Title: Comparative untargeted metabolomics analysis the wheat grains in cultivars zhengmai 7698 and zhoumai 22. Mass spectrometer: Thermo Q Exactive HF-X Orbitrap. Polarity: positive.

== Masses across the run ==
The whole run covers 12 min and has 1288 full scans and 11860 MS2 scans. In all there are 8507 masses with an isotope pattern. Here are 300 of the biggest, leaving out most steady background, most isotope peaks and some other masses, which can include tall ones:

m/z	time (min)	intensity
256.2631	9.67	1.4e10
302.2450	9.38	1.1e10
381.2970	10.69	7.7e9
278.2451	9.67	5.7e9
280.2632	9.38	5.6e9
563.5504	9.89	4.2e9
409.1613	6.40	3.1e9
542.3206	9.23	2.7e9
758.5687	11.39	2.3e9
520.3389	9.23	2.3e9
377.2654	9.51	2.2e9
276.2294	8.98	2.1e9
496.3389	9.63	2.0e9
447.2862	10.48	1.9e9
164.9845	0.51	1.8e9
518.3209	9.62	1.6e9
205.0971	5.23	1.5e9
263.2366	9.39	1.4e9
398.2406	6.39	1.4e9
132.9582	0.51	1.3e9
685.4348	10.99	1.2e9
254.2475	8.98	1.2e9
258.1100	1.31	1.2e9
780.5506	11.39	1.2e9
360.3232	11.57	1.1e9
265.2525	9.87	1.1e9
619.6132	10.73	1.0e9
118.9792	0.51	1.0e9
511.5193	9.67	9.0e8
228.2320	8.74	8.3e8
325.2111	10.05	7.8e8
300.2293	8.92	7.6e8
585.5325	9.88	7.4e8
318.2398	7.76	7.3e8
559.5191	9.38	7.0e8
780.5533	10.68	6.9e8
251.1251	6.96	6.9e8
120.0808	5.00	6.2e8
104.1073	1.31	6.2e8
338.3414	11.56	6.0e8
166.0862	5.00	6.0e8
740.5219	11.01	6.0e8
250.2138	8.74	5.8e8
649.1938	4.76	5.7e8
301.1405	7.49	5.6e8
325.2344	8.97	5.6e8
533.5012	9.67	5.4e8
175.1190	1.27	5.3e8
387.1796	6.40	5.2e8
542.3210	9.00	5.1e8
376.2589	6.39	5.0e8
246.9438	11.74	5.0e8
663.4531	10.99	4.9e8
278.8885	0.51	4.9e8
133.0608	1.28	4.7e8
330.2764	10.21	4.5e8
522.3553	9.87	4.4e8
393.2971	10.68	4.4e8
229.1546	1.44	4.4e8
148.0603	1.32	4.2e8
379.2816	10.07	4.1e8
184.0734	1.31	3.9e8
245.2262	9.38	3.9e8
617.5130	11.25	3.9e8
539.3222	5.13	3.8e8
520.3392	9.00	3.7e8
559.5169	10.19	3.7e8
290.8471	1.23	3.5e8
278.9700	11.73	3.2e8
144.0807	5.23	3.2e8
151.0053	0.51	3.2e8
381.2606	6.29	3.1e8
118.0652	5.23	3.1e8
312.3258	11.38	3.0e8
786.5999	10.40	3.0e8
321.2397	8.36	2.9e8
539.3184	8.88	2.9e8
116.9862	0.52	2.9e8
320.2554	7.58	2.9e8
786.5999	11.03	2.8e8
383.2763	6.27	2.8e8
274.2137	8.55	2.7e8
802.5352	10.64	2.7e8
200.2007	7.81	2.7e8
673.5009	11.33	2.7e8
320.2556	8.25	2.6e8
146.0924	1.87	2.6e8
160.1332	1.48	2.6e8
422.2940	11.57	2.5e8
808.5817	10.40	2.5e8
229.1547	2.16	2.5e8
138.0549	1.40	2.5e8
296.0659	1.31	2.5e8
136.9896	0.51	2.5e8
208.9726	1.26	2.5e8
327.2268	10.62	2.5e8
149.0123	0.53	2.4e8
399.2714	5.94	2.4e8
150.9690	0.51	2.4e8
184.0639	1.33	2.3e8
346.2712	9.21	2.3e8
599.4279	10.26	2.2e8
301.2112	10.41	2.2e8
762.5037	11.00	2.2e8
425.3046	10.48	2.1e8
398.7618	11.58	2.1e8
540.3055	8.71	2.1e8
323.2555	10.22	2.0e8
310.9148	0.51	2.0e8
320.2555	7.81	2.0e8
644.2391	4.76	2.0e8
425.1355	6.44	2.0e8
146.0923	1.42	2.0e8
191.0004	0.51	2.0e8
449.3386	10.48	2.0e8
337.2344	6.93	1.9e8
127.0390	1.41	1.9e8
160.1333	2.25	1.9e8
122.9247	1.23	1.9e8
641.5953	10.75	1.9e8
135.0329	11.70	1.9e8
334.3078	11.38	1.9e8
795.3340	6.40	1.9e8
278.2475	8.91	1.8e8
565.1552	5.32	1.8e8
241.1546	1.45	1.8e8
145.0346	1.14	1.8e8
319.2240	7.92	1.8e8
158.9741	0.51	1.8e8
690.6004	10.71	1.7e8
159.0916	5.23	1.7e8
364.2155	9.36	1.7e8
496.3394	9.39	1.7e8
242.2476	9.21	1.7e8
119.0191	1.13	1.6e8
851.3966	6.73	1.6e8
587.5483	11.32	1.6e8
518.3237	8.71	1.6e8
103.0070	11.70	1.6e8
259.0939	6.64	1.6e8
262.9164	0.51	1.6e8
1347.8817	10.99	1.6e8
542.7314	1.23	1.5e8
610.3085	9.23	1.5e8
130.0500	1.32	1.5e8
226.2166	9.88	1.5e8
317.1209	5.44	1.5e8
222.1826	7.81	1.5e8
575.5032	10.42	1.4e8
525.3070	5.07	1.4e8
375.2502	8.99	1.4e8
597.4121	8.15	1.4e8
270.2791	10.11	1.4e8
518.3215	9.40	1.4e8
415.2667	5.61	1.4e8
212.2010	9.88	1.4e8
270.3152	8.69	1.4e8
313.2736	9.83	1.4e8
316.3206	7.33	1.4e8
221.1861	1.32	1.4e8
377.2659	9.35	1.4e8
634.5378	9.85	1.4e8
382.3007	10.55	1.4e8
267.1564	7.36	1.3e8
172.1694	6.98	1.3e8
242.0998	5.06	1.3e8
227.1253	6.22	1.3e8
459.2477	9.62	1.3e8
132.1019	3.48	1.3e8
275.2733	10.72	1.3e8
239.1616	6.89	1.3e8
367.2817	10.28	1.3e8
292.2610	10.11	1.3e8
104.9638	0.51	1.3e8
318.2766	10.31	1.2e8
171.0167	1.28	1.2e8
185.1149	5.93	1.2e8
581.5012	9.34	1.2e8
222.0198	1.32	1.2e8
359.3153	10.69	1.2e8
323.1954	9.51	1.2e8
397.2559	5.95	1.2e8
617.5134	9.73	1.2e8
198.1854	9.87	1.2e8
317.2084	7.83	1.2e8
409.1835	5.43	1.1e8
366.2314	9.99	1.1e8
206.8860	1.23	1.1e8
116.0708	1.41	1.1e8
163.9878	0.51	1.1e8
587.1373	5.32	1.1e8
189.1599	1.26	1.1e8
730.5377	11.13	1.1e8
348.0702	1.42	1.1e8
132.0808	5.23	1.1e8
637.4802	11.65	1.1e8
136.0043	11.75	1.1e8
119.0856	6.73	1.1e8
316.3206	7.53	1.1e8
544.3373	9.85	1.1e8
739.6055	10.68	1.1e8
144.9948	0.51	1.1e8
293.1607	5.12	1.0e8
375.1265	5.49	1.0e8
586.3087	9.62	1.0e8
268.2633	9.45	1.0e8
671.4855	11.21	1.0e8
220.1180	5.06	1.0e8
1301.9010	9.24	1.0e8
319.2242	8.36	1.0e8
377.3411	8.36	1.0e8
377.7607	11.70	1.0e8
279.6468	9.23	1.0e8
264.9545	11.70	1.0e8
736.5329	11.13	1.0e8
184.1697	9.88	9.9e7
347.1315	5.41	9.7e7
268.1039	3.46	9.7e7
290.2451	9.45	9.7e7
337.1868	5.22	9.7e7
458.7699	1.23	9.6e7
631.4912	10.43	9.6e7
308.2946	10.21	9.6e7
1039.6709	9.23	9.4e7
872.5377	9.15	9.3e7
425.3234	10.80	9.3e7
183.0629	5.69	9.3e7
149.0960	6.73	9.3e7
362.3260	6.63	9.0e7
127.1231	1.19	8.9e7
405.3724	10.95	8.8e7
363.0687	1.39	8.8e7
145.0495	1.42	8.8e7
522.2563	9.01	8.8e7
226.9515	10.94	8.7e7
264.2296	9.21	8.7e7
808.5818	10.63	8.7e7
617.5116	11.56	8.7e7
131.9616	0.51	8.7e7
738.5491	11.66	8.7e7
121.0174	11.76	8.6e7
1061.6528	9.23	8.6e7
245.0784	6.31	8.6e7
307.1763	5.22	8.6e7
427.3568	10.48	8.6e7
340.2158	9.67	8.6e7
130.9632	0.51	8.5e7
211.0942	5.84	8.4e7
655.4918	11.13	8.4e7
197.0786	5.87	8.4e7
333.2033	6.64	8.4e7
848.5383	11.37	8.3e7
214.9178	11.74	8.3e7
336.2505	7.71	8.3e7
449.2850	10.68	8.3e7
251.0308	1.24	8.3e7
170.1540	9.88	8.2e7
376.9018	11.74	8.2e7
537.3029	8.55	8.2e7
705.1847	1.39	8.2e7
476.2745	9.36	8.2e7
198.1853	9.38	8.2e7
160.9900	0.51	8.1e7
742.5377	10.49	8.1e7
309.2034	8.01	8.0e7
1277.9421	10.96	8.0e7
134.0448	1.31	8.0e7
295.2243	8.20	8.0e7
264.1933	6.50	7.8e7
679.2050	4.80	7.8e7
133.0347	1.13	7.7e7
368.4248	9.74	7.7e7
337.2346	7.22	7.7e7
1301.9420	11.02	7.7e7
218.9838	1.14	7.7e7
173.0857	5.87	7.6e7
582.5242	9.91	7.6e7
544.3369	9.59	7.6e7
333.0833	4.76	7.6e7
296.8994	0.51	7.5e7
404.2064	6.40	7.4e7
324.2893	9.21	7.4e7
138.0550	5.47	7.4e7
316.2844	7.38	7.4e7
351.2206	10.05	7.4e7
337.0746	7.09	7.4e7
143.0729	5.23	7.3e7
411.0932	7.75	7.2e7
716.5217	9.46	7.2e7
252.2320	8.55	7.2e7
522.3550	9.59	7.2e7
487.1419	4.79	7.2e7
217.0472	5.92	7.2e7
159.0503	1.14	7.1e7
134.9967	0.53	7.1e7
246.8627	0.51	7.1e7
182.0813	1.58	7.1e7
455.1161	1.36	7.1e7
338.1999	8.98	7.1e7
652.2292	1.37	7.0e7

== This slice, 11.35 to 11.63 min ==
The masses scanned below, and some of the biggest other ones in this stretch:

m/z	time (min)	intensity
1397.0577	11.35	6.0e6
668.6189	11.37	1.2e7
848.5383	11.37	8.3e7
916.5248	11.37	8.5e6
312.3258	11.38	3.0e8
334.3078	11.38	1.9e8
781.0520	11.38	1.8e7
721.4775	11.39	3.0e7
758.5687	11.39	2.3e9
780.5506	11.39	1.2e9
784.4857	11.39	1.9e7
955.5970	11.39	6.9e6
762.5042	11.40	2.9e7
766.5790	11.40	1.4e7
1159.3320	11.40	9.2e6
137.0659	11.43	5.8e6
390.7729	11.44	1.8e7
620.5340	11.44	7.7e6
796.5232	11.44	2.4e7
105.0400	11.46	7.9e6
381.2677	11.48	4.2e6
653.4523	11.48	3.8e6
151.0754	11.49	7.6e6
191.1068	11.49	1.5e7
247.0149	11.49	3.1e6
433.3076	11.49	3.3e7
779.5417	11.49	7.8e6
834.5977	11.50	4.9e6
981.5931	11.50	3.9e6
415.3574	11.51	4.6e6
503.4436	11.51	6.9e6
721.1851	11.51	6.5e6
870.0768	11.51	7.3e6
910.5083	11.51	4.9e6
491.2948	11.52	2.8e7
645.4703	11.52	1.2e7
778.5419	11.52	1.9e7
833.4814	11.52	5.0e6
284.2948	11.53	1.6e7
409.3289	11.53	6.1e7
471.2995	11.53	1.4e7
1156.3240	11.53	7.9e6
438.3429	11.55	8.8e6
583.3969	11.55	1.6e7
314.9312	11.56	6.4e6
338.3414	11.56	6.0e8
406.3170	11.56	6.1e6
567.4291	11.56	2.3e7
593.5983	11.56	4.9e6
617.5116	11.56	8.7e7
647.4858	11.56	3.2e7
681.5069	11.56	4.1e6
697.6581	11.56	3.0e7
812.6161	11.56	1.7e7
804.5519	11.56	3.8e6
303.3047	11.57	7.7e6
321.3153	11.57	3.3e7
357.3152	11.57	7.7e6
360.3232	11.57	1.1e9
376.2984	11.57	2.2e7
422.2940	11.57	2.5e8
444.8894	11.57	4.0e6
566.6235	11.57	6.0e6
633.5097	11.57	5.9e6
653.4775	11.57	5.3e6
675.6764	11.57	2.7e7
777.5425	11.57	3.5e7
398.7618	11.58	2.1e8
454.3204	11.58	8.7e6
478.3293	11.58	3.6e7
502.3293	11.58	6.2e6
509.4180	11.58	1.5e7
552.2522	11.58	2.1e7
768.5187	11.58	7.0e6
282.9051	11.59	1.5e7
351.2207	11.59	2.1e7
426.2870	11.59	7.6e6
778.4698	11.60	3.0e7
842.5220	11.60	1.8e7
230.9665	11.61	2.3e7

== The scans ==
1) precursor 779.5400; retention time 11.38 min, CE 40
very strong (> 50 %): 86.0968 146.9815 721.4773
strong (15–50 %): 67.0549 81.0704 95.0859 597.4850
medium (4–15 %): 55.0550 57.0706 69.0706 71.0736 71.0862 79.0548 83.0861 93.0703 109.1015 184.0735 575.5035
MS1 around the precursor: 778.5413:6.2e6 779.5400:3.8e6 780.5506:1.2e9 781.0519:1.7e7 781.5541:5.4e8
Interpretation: A weak lead: PC 34:3, C42H78NO8P, [M+Na]+. The selected precursor is its M+1 isotope peak.

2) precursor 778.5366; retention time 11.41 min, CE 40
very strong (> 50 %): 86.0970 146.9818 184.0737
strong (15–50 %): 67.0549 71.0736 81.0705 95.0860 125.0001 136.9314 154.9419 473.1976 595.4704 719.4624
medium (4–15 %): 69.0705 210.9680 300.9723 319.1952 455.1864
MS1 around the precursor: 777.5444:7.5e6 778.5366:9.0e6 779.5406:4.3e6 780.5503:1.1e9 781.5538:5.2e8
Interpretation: C42H78NNaO8P+; most likely C42H78NO8P as [M+Na]+. No structure assigned. Class: Glycerophospholipids.
Assigned peaks:
- 719.4624 C39H69NaO8P+
- 319.1952 C22H25NO+•
- 146.9818 C2H5NaO4P+
- 95.0860 C7H11+
- 86.0970 C5H12N+
- 81.0705 C6H9+
- 69.0705 C5H9+
- 67.0549 C5H7+

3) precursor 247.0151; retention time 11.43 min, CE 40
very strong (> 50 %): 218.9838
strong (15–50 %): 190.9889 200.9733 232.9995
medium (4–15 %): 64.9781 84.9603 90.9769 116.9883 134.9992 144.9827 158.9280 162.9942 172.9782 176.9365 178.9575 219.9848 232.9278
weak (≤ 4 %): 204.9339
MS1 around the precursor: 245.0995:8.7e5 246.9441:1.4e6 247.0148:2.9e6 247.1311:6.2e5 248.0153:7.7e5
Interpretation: Reads as inorganic or metal-containing ion.

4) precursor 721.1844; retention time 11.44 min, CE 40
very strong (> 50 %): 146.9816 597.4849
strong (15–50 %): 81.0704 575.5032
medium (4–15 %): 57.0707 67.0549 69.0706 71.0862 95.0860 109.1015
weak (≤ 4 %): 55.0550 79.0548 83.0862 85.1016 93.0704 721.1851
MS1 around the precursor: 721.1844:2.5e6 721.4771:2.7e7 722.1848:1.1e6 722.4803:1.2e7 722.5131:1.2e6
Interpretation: By mass alone: 95.0860 C7H11+, 81.0704 C6H9+, 71.0862 C5H11+, 67.0549 C5H7+, 57.0707 C4H9+. The spectrum may be mixed.

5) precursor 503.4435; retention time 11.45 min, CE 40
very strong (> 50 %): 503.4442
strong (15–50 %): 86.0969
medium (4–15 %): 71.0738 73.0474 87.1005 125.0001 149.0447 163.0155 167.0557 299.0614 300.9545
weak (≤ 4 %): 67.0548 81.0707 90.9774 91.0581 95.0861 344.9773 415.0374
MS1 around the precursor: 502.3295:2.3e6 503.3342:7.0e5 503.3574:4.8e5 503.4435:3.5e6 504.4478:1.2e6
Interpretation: By mass alone: 95.0861 C7H11+, 86.0969 C5H12N+, 81.0707 C6H9+, 67.0548 C5H7+.

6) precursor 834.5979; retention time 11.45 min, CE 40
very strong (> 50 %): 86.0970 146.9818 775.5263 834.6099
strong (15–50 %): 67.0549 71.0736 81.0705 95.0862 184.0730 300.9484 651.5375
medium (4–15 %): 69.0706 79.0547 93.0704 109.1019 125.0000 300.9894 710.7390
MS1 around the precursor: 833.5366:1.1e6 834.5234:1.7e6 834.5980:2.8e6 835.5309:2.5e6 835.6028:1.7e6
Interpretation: C46H86NNaO8P+; most likely C46H86NO8P as [M+Na]+. No structure assigned. Class: Glycerophospholipids.
Assigned peaks:
- 834.6099 C46H86NNaO8P+ precursor
- 775.5263 C43H77NaO8P+
- 651.5375 C43H71O4+
- 146.9818 C2H5NaO4P+
- 109.1019 C8H13+
- 95.0862 C7H11+
- 93.0704 C7H9+
- 86.0970 C5H12N+
- 81.0705 C6H9+
- 79.0547 C6H7+
- 69.0706 C5H9+
- 67.0549 C5H7+

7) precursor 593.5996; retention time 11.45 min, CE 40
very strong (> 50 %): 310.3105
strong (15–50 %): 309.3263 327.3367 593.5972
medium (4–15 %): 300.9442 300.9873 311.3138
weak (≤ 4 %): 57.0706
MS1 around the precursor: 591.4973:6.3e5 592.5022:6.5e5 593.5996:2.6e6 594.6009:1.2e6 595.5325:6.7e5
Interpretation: [M+H]+ of C38H76N2O2; probably CCCCCCCCCCCCCCCCCC(=O)NCCNC(=O)CCCCCCCCCCCCCCCCC or a near isomer.
Assigned peaks:
- 593.5972 C38H77N2O2+ precursor
- 327.3367 C20H43N2O+
- 310.3105 C20H40NO+
- 309.3263 C20H41N2+

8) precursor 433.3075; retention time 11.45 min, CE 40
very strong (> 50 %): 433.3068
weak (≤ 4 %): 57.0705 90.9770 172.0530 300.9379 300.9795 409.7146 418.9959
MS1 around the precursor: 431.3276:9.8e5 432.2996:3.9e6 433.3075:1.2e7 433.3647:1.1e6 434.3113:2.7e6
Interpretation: Ion formula C28H42NaO2+; adduct and structure open. Another ion of the same compound would help confirm this.

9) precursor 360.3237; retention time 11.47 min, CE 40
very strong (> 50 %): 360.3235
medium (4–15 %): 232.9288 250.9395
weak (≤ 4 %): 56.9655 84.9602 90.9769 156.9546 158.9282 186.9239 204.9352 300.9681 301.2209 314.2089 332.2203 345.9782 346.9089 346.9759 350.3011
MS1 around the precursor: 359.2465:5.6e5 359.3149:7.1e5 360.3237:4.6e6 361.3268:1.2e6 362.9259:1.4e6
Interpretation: Ion formula C22H43NNaO+; adduct and structure open. Another ion of the same compound would help confirm this.

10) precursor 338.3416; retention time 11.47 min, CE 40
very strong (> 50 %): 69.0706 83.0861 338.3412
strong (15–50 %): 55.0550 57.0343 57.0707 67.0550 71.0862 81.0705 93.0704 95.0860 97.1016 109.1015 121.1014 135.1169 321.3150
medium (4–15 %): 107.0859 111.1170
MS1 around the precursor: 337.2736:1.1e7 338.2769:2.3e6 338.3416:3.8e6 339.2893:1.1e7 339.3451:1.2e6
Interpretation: Comes out with scan 9, and the two masses fit one molecule, C22H43NO, as [M+Na]+ there and [M+H]+ here. FA 22:1 amide, C22H43NO, [M+H]+ (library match). The chain is known only by its carbons and double bonds.
Assigned peaks:
- 338.3412 C22H44NO+ precursor
- 321.3150 C22H41O+
- 135.1169 C10H15+
- 121.1014 C9H13+
- 111.1170 C8H15+
- 109.1015 C8H13+
- 107.0859 C8H11+
- 97.1016 C7H13+
- 95.0860 C7H11+
- 93.0704 C7H9+
- 83.0861 C6H11+
- 81.0705 C6H9+
- 71.0862 C5H11+
- 69.0706 C5H9+
- 67.0550 C5H7+
- 57.0707 C4H9+
- 55.0550 C4H7+

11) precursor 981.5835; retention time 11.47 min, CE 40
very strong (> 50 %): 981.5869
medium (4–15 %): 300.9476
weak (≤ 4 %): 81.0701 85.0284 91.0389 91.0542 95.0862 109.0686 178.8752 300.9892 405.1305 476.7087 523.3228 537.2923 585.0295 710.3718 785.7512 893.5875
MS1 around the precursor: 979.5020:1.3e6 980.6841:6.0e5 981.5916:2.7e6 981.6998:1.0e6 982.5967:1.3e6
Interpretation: By mass alone: 95.0862 C7H11+, 91.0542 C7H7+, 91.0389 C3H7O3+, 85.0284 C4H5O2+, 81.0701 C6H9+.

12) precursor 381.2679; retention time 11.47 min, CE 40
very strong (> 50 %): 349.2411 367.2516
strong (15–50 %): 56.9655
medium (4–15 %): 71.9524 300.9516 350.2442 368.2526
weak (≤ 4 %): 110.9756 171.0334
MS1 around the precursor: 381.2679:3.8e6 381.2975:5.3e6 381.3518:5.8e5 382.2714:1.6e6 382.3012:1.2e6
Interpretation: Tentative formulas, best first: C19H41O5S+, score 0.16. The spectrum may be mixed.

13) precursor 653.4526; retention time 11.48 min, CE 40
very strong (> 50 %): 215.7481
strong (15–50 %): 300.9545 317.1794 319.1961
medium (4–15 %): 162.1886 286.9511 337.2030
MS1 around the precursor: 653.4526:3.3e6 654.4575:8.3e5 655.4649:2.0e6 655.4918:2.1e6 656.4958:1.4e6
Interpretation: Ion formula probably C39H66KO5+. Another ion of the same compound would help confirm this. Much of the strong signal is not assigned to this ion.

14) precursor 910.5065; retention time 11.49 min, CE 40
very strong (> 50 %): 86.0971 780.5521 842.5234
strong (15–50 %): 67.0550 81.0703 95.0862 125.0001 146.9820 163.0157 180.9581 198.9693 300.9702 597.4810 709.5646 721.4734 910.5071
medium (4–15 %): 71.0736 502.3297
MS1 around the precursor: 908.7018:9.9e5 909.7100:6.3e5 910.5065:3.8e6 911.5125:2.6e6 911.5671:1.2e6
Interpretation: By mass alone: 95.0862 C7H11+, 86.0971 C5H12N+, 81.0703 C6H9+, 67.0550 C5H7+. Often a marker: 86.0971 (leucine or isoleucine immonium); isomers are possible.

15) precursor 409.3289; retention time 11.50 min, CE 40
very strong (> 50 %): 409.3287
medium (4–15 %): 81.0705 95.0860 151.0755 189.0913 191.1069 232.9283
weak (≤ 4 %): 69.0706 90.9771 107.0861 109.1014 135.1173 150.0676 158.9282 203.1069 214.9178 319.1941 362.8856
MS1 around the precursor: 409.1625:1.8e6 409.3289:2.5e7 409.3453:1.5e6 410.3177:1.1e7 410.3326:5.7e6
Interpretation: By mass alone: 135.1173 C10H15+, 109.1014 C8H13+, 107.0861 C8H11+, 95.0860 C7H11+, 81.0705 C6H9+, 69.0706 C5H9+.

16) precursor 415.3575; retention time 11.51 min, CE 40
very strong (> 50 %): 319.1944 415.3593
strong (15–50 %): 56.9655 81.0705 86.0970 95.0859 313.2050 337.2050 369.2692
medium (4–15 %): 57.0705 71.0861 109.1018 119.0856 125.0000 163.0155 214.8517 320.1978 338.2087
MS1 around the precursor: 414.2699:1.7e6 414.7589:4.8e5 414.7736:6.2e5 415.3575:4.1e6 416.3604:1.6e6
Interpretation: By mass alone: 119.0856 C9H11+, 109.1018 C8H13+, 95.0859 C7H11+, 86.0970 C5H12N+, 81.0705 C6H9+, 71.0861 C5H11+, 57.0705 C4H9+.

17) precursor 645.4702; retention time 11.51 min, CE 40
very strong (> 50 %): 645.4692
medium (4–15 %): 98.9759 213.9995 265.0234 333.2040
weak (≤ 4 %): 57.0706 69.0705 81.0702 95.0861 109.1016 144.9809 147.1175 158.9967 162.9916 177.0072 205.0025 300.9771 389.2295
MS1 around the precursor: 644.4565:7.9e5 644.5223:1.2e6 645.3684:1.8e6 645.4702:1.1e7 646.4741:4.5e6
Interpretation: C37H66NaO7+; most likely C37H66O7 as [M+Na]+. No structure assigned.

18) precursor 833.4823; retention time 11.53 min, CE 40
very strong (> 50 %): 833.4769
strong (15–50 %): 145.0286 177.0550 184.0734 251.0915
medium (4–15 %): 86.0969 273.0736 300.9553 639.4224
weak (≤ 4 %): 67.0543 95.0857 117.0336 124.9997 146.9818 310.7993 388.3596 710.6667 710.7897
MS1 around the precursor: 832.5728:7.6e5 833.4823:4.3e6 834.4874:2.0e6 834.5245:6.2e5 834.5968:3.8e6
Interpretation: By mass alone: 95.0857 C7H11+, 86.0969 C5H12N+, 67.0543 C5H7+.

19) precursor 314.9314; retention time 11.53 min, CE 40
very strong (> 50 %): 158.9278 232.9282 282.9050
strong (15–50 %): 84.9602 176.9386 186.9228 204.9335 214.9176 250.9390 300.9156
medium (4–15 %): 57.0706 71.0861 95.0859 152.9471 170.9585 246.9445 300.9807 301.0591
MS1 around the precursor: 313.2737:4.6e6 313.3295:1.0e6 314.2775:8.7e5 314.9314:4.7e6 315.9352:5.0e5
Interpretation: Reads as inorganic or metal-containing ion.

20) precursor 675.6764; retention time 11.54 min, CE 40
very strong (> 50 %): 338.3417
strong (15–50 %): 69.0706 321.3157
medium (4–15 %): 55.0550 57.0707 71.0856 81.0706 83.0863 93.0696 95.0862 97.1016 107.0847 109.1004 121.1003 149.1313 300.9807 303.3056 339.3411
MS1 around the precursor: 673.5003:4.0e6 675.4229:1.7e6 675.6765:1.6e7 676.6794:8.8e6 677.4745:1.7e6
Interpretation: Appears at about the same time as scan 10, and the two masses fit one molecule, C22H43NO, as [M+H]+ there and [2M+H]+ here. That would make the ion C44H87N2O2+.
Assigned peaks:
- 338.3417 C22H44NO+
- 321.3157 C22H41O+
- 303.3056 C22H39+
- 97.1016 C7H13+
- 95.0862 C7H11+
- 93.0696 C7H9+
- 83.0863 C6H11+
- 81.0706 C6H9+
- 71.0856 C5H11+
- 69.0706 C5H9+
- 57.0707 C4H9+
- 55.0550 C4H7+

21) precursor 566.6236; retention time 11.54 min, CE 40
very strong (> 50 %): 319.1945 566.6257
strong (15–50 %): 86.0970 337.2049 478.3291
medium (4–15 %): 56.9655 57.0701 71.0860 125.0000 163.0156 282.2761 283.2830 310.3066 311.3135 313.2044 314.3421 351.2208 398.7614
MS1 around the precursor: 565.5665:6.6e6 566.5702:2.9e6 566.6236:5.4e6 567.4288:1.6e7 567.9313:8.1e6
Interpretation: Ion formula probably C38H80NO+. The call may need more than this one scan. Much of the strong signal is not assigned to this ion.

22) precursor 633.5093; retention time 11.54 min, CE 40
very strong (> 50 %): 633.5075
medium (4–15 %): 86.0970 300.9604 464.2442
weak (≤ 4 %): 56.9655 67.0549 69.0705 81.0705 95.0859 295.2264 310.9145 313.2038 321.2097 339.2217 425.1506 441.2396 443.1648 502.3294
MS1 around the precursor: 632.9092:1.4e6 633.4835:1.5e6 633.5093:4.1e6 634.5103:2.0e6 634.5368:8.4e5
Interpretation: By mass alone: 95.0859 C7H11+, 86.0970 C5H12N+, 81.0705 C6H9+, 69.0705 C5H9+, 67.0549 C5H7+. Often a marker: 86.0970 (leucine or isoleucine immonium); isomers are possible.

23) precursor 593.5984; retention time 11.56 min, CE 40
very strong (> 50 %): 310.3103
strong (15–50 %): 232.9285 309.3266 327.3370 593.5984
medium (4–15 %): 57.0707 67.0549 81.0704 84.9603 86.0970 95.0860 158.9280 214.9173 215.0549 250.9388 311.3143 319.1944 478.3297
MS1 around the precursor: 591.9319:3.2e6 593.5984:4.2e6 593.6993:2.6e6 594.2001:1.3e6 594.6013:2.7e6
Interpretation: C38H77N2O2+; most likely C38H76N2O2 as [M+H]+. No structure assigned.
Candidates for C38H76N2O2 [M+H]+, with the chance of each:
- CCCCCCCCCCCCCCCCCC(=O)NCCNC(=O)CCCCCCCCCCCCCCCCC, p=0.48
- CC(C)CCCCCCCCCCCCCCC(=O)NCCNC(=O)CCCCCCCCCCCCCCC(C)C, p=0.09
- other, p=0.43
Assigned peaks:
- 593.5984 C38H77N2O2+ precursor
- 327.3370 C20H43N2O+
- 310.3103 C20H40NO+
- 309.3266 C20H41N2+
- 95.0860 C7H11+
- 86.0970 C5H12N+
- 81.0704 C6H9+
- 67.0549 C5H7+
- 57.0707 C4H9+

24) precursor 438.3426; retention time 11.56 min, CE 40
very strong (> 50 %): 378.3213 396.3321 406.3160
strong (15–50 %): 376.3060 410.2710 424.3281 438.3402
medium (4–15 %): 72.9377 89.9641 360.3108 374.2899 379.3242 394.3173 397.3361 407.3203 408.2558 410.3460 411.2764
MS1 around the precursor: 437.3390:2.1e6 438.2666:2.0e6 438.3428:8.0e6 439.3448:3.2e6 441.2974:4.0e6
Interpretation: Precursor loses CH4O to 406.3160, C2H2O to 396.3321, C2H4O2 to 378.3213.

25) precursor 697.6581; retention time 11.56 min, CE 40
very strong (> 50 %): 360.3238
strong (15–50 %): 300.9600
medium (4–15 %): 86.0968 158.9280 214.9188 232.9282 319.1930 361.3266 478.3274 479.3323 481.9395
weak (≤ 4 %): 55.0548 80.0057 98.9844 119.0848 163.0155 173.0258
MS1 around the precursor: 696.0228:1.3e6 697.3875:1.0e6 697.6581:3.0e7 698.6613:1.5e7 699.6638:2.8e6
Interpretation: Appears at about the same time as scan 10, and together they fit one molecule, C22H43NO, as [M+H]+ there and [2M+Na]+ here. So this ion is probably C44H86N2NaO2+.
Assigned peaks:
- 360.3238 C22H43NNaO+
- 86.0968 C5H12N+

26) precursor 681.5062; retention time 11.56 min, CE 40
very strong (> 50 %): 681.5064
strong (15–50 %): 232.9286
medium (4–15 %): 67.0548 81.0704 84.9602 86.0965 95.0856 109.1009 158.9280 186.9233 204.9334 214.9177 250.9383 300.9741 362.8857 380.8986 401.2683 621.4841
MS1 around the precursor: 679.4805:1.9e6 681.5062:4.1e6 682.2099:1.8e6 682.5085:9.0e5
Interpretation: By mass alone: 109.1009 C8H13+, 95.0856 C7H11+, 86.0965 C5H12N+, 81.0704 C6H9+, 67.0548 C5H7+. Often a marker: 86.0965 (leucine or isoleucine immonium); isomers are possible.

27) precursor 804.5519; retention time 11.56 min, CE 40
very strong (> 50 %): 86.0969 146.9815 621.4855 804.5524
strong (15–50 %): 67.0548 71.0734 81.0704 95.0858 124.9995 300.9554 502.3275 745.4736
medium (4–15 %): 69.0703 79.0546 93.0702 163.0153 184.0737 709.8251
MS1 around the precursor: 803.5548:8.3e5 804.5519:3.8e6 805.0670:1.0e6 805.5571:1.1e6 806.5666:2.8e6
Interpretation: C44H80NNaO8P+; most likely C44H80NO8P as [M+Na]+. No structure assigned. Class: Glycerophospholipids.
Assigned peaks:
- 804.5524 C44H80NNaO8P+ precursor
- 502.3275 C24H50NNaO6P+
- 146.9815 C2H5NaO4P+
- 95.0858 C7H11+
- 93.0702 C7H9+
- 86.0969 C5H12N+
- 81.0704 C6H9+
- 79.0546 C6H7+
- 69.0703 C5H9+
- 67.0548 C5H7+

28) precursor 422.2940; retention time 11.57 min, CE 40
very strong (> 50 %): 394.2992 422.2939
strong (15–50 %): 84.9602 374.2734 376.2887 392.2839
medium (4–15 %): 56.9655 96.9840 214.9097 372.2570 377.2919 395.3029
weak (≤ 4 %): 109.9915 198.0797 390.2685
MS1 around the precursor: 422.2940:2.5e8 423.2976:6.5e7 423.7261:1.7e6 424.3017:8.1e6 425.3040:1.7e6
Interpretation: Precursor loses CO to 394.2992, CH2O to 392.2839, CH2O2 to 376.2887.

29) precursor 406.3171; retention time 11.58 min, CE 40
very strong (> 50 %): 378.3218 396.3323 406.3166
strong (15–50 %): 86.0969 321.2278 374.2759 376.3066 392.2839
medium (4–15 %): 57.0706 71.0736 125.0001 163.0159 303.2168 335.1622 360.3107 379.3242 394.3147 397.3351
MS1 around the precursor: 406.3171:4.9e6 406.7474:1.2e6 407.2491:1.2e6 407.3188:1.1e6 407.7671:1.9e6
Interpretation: Precursor loses CO to 378.3218, CH2O to 376.3066. By mass alone: 86.0969 C5H12N+, 57.0706 C4H9+.

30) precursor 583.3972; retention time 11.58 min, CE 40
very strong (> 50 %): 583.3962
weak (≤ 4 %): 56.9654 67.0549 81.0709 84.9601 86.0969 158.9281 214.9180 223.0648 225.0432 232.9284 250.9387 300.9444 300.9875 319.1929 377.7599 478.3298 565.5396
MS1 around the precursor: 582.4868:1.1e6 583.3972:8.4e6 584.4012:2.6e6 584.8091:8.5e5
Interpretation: By mass alone: 86.0969 C5H12N+, 67.0549 C5H7+. Often a marker: 86.0969 (leucine or isoleucine immonium); isomers are possible.

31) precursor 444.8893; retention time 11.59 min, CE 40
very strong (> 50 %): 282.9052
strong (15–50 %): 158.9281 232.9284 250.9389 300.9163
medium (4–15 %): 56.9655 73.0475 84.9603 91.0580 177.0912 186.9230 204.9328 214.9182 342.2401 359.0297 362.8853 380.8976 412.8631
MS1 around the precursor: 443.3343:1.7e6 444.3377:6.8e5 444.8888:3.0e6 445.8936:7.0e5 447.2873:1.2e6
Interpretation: Reads as inorganic or metal-containing ion.

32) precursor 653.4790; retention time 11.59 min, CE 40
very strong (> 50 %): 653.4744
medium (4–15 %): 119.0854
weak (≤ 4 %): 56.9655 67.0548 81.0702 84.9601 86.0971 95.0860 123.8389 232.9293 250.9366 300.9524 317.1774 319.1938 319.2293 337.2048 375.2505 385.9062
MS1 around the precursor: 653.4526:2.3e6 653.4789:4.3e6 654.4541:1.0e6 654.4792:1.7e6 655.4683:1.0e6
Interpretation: By mass alone: 119.0854 C9H11+, 95.0860 C7H11+, 86.0971 C5H12N+, 81.0702 C6H9+, 67.0548 C5H7+. Often a marker: 86.0971 (leucine or isoleucine immonium); isomers are possible.

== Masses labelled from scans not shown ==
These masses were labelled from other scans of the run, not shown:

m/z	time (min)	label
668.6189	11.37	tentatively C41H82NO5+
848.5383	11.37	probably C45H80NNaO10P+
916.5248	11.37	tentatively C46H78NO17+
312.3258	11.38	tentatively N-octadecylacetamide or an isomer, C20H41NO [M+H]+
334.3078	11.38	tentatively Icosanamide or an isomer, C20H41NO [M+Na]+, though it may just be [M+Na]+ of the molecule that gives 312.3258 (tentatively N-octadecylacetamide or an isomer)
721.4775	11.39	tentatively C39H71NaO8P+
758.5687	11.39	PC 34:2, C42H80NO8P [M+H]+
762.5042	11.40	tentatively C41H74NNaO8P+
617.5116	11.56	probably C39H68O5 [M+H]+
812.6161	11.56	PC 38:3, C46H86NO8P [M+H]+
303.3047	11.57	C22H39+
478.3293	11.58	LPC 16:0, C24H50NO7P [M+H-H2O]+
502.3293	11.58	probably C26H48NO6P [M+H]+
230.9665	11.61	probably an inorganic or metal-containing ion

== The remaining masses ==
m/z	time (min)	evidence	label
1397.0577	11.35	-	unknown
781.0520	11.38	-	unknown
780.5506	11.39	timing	probably [M+Na]+ of the molecule that gives 758.5687 (PC 34:2)
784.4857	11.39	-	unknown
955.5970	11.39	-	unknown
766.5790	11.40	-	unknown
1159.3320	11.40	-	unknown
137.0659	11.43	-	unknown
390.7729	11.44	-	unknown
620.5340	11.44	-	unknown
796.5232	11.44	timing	probably [M+K]+ of the molecule that gives 758.5687 (PC 34:2)
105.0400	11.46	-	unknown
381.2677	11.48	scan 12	unknown
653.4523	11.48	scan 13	tentatively C39H66KO5+ (the spectrum may be mixed)
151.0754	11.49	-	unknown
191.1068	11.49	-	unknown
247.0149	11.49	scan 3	probably an inorganic or metal-containing ion
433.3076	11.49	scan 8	probably C28H42NaO2+
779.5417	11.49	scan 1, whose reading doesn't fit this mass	unknown
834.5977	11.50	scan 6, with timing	probably [M+Na]+ of the molecule that gives 812.6161 (PC 38:3)
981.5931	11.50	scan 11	unknown
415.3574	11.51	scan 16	unknown
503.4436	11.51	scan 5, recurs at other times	unknown (perhaps background, or a peak's tail)
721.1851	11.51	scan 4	unknown
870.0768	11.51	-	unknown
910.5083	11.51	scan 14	unknown
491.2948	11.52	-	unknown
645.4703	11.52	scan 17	probably C37H66O7 [M+Na]+
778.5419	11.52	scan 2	probably C42H78NO8P [M+Na]+
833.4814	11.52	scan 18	unknown
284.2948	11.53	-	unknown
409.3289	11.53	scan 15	unknown
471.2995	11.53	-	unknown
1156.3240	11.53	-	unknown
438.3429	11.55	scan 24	unknown
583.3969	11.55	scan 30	unknown
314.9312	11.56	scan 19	probably an inorganic or metal-containing ion
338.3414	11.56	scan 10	putatively FA 22:1 amide, C22H43NO [M+H]+, usually a lab contaminant
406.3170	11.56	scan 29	unknown
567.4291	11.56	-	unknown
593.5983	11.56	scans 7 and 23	likely CCCCCCCCCCCCCCCCCC(=O)NCCNC(=O)CCCCCCCCCCCCCCCCC or an isomer, C38H76N2O2 [M+H]+, usually a lab contaminant
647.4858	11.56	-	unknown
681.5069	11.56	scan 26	unknown
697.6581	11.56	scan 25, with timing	probably [2M+Na]+ of the molecule that gives 338.3414 (putatively FA 22:1 amide), usually a lab contaminant
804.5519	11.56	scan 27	probably C44H80NO8P [M+Na]+
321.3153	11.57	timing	probably [M+H-NH3]+ of the molecule that gives 338.3414 (putatively FA 22:1 amide), usually a lab contaminant
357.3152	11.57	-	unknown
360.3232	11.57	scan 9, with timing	probably [M+Na]+ of the molecule that gives 338.3414 (putatively FA 22:1 amide), usually a lab contaminant
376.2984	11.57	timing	probably [M+K]+ of the molecule that gives 338.3414 (putatively FA 22:1 amide), usually a lab contaminant
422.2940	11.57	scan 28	unknown
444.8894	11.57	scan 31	probably an inorganic or metal-containing ion
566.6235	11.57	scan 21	tentatively C38H80NO+ (the spectrum may be mixed)
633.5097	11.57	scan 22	unknown
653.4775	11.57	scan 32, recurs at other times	unknown (perhaps background, or a peak's tail)
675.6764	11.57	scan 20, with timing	probably [2M+H]+ of the molecule that gives 338.3414 (putatively FA 22:1 amide), usually a lab contaminant
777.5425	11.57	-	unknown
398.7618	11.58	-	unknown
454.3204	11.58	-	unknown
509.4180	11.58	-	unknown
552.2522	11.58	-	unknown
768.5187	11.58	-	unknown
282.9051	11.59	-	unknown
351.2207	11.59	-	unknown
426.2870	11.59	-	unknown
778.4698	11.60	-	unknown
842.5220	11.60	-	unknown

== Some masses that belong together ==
- At 11.39 min, 3 masses probably come from one molecule, PC 34:2 (C42H80NO8P): 758.5687 [M+H]+, 780.5506 [M+Na]+ and 796.5232 [M+K]+.
- At 11.56 min, 6 masses probably come from one molecule, putatively FA 22:1 amide (C22H43NO), usually a lab contaminant: 338.3414 [M+H]+, 360.3232 [M+Na]+, 376.2984 [M+K]+, 675.6764 [2M+H]+, 697.6581 [2M+Na]+ and 321.3153 [M+H-NH3]+.
- At 11.56 min, 2 masses probably come from one molecule, PC 38:3 (C46H86NO8P): 812.6161 [M+H]+ and 834.5977 [M+Na]+.